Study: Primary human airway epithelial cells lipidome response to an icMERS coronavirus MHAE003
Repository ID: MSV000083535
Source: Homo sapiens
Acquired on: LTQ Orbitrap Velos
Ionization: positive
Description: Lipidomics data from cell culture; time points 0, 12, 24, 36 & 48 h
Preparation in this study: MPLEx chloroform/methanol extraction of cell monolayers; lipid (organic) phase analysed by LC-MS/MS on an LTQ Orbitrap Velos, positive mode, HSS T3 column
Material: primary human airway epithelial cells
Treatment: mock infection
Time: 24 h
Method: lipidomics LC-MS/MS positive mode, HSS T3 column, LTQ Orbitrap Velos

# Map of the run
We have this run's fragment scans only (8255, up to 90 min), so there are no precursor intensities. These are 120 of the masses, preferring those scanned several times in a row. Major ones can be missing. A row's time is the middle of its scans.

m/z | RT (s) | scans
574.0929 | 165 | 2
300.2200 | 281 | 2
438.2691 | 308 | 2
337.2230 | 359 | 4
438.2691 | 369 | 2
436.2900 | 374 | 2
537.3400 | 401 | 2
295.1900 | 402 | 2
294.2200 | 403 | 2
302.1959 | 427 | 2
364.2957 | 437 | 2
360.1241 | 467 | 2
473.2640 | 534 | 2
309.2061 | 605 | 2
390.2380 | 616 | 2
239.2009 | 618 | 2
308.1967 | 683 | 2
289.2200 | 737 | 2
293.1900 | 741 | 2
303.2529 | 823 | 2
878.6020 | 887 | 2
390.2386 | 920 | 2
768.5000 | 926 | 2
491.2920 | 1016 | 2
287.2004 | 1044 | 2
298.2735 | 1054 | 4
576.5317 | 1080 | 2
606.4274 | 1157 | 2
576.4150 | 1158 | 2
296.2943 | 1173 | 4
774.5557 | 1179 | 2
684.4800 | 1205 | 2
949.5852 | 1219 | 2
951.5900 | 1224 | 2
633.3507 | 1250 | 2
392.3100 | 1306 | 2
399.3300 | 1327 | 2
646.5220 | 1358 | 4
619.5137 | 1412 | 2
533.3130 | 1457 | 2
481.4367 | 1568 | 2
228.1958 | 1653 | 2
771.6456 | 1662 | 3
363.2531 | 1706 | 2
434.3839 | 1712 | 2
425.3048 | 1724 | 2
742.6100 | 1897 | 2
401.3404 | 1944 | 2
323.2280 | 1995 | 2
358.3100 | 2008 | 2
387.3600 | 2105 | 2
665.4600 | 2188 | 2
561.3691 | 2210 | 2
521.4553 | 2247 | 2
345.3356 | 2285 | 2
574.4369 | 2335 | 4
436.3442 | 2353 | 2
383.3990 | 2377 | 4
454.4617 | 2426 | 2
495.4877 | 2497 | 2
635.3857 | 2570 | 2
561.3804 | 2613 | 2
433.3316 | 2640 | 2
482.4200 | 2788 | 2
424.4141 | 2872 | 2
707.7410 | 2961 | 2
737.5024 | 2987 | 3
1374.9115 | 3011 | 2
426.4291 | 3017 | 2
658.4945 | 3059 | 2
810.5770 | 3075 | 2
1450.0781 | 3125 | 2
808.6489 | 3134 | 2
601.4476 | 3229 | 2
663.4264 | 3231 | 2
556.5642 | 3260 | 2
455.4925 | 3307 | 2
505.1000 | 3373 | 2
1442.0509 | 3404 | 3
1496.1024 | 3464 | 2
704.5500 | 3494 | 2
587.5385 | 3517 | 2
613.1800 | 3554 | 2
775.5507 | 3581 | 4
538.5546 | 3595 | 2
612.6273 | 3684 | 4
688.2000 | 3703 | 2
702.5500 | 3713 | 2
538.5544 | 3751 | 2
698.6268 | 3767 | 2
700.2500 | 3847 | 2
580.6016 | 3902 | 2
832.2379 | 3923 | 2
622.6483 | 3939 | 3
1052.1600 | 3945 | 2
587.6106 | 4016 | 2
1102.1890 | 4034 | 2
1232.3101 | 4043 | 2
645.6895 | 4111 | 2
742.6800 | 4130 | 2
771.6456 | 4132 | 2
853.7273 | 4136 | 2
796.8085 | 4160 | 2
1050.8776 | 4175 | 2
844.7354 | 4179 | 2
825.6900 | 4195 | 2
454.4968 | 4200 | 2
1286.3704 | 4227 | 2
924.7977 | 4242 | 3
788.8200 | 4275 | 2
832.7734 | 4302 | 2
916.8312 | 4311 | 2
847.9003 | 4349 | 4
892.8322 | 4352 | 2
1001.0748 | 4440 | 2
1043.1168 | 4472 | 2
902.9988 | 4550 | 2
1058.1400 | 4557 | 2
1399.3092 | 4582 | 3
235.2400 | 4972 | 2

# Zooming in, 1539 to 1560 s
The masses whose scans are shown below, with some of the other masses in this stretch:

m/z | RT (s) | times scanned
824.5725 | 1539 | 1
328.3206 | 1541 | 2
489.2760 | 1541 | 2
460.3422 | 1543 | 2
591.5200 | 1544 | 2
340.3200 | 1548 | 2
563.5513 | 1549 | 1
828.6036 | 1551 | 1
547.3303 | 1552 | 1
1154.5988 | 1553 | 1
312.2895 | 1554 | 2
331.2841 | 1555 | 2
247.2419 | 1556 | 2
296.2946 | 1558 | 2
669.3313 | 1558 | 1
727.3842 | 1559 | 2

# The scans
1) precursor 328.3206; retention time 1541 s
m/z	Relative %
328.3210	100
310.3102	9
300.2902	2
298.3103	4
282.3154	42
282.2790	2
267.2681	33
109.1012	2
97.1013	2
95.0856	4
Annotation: C20H42NO2+; most likely C20H41NO2 as [M+H]+. No structure assigned.
Assigned peaks:
- 328.3210: precursor
- 310.3102: C20H40NO+ loss of H2O
- 300.2902: C18H38NO2+ loss of C2H4
- 298.3103: C19H40NO+ loss of CH2O
- 282.3154: C19H40N+ loss of CH2O2
- 282.2790: C18H36NO+ loss of C2H6O
- 267.2681: C18H35O+ loss of C2H7NO
- 109.1012: C8H13+
- 97.1013: C7H13+
- 95.0856: C7H11+
Possible structures for C20H41NO2 [M+H]+ (probability):
- NAE 18:0, CCCCCCCCCCCCCCCCCC(=O)NCCO (26%)
- something else (74%)

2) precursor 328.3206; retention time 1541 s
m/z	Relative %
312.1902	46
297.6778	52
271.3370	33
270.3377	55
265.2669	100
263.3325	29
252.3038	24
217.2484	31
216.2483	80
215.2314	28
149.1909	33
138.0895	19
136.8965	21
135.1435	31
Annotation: Composition C20H42NO2+; not identified further. Much of the strong signal is not assigned to this ion.

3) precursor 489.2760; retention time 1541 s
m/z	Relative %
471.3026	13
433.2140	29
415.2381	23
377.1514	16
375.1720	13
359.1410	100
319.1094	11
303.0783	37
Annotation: Losses from the precursor: C4H8 to 433.2140. Tentative formulas, best first: C28H42O5P+ 0.23.

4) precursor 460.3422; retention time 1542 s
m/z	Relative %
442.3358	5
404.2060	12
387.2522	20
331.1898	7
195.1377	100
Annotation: Composition C28H46NO4+; not identified further.
Assigned peaks:
- 387.2522: C24H35O4+ loss of C4H11N
- 331.1898: C20H27O4+
- 195.1377: C12H19O2+
Possible structures for C28H42O4 [M+NH4]+ (probability):
- CC(C)(C)c1cc(OOc2cc(C(C)(C)C)c(O)c(C(C)(C)C)c2)cc(C(C)(C)C)c1O (21%)
- something else (79%)

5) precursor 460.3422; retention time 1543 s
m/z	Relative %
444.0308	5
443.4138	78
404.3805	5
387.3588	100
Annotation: Composition C28H46NO4+; not identified further. This scan alone may not settle the call. Much of the strong signal is not assigned to this ion.

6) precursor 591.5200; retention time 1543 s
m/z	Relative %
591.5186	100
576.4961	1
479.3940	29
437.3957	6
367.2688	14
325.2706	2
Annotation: Reads as inorganic or metal-containing ion. This scan alone may not settle the call.

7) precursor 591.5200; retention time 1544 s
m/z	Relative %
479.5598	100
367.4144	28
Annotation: Reads as inorganic or metal-containing ion. This scan alone may not settle the call.

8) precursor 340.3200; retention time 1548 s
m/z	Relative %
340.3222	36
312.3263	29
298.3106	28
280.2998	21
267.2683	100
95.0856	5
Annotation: C21H42NO2+; most likely C21H41NO2 as [M+H]+. No structure assigned.
Assigned peaks:
- 340.3222: precursor
- 312.3263: C20H42NO+ loss of CO
- 298.3106: C19H40NO+ loss of C2H2O
- 280.2998: C19H38N+ loss of C2H4O2
- 267.2683: C18H35O+ loss of C3H7NO
- 95.0856: C7H11+

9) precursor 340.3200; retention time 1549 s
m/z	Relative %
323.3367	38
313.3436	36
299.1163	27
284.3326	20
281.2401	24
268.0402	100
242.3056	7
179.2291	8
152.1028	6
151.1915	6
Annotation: Best ion formula, uncertain: C21H42NO2+. Much of the strong signal is not assigned to this ion.

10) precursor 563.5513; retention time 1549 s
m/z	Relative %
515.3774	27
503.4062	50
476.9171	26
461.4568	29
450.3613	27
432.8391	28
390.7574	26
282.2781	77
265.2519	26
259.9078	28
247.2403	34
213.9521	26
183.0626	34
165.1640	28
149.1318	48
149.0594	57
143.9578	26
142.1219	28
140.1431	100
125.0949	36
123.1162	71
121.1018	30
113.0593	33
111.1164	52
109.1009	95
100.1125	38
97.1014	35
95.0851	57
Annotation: Best ion formula, uncertain: C36H71N2O2+. This scan alone may not settle the call.
Assigned peaks:
- 282.2781: C18H36NO+
- 265.2519: C18H33O+
- 165.1640: C12H21+
- 149.1318: C11H17+
- 149.0594: C9H9O2+
- 142.1219: C8H16NO+
- 140.1431: C9H18N+
- 123.1162: C9H15+
- 121.1018: C9H13+
- 113.0593: C6H9O2+
- 111.1164: C8H15+
- 109.1009: C8H13+
- 100.1125: C6H14N+
- 97.1014: C7H13+
- 95.0851: C7H11+

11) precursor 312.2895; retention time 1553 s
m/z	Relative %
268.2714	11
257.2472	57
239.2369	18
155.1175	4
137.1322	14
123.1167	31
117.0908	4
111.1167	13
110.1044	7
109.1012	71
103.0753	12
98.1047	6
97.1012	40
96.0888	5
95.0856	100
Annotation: Best ion formula, uncertain: C19H38NO2+. This scan alone may not settle the call.
Assigned peaks:
- 257.2472: C16H33O2+ loss of C3H5N
- 239.2369: C16H31O+ loss of C3H7NO
- 137.1322: C10H17+
- 123.1167: C9H15+
- 117.0908: C6H13O2+
- 111.1167: C8H15+
- 109.1012: C8H13+
- 103.0753: C5H11O2+
- 97.1012: C7H13+
- 95.0856: C7H11+

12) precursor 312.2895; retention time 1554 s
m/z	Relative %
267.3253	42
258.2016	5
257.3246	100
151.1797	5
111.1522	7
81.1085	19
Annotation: Best ion formula, uncertain: C19H38NO2+. Much of the strong signal is not assigned to this ion.

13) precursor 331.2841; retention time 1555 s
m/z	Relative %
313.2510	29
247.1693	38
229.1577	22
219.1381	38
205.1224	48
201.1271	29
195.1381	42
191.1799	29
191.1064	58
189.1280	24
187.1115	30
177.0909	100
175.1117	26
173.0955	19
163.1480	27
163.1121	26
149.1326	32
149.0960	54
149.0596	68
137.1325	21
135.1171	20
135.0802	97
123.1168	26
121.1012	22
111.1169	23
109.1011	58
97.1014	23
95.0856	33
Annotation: C19H39O4+; most likely C19H38O4 as [M+H]+. No structure assigned.

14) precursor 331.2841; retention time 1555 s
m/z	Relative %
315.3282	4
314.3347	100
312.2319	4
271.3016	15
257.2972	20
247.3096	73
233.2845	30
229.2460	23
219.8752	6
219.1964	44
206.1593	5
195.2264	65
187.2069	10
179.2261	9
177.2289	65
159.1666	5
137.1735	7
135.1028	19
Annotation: Best ion formula, uncertain: C19H39O4+. This scan alone may not settle the call. Much of the strong signal is not assigned to this ion.

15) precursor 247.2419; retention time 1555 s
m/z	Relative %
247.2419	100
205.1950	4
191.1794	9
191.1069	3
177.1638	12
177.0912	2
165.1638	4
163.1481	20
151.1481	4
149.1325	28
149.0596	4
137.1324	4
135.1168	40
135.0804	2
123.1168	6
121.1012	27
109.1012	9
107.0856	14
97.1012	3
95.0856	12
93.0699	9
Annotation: Composition C18H31+; not identified further.
Assigned peaks:
- 247.2419: precursor
- 205.1950: C15H25+ loss of C3H6
- 191.1794: C14H23+ loss of C4H8
- 177.1638: C13H21+ loss of C5H10
- 165.1638: C12H21+ loss of C6H10
- 163.1481: C12H19+ loss of C6H12
- 151.1481: C11H19+ loss of C7H12
- 149.1325: C11H17+ loss of C7H14
- 137.1324: C10H17+
- 135.1168: C10H15+
- 123.1168: C9H15+
- 121.1012: C9H13+
- 109.1012: C8H13+
- 107.0856: C8H11+
- 97.1012: C7H13+
- 95.0856: C7H11+
- 93.0699: C7H9+

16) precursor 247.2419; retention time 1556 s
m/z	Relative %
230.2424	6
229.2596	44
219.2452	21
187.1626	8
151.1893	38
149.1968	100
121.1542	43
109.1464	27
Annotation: Composition C18H31+; not identified further. This scan alone may not settle the call. Much of the strong signal is not assigned to this ion.

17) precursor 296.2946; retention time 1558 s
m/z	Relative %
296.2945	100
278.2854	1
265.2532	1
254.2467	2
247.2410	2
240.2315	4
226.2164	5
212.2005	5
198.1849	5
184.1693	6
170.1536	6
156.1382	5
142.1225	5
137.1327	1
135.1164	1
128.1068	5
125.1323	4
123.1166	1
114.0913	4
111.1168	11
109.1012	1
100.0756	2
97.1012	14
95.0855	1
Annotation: C19H38NO+; most likely C19H37NO as [M+H]+. No structure assigned.
Assigned peaks:
- 296.2945: precursor
- 278.2854: C19H36N+ loss of H2O
- 265.2532: C18H33O+ loss of CH5N
- 254.2467: C16H32NO+ loss of C3H6
- 247.2410: C18H31+
- 240.2315: C15H30NO+ loss of C4H8
- 226.2164: C14H28NO+ loss of C5H10
- 212.2005: C13H26NO+ loss of C6H12
- 198.1849: C12H24NO+ loss of C7H14
- 184.1693: C11H22NO+
- 170.1536: C10H20NO+
- 156.1382: C9H18NO+
- 142.1225: C8H16NO+
- 137.1327: C10H17+
- 135.1164: C10H15+
- 128.1068: C7H14NO+
- 125.1323: C9H17+
- 123.1166: C9H15+
- 114.0913: C6H12NO+
- 111.1168: C8H15+
- 109.1012: C8H13+
- 100.0756: C5H10NO+
- 97.1012: C7H13+
- 95.0855: C7H11+

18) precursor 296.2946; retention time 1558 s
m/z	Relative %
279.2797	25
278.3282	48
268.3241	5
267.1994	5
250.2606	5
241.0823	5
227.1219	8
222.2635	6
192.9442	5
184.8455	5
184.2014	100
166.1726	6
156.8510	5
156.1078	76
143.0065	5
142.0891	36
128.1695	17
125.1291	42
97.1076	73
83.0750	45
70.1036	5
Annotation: Composition C19H38NO+; not identified further. This scan alone may not settle the call. Much of the strong signal is not assigned to this ion.

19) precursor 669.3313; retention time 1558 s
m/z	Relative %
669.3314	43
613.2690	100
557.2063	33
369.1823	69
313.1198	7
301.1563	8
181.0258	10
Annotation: Losses from the precursor: C4H8 to 613.2690. Tentative formulas, best first: C41H46N2NaO5+ 0.13.

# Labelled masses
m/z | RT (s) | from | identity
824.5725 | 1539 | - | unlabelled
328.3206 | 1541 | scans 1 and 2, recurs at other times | probably C20H41NO2 [M+H]+ (perhaps background, or a peak's tail)
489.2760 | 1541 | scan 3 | unlabelled
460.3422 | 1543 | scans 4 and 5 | C28H46NO4+
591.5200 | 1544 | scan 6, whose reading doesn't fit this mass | unlabelled
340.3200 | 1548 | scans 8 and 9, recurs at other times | probably C21H41NO2 [M+H]+ (perhaps background, or a peak's tail)
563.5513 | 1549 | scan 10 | tentatively C36H71N2O2+
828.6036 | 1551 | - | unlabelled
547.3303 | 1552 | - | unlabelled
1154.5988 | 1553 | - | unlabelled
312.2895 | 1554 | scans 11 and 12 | tentatively C19H38NO2+
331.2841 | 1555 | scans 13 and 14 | probably C19H38O4 [M+H]+
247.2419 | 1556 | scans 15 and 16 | C18H31+
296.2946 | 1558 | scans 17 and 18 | probably C19H37NO [M+H]+
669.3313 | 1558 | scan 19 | unlabelled
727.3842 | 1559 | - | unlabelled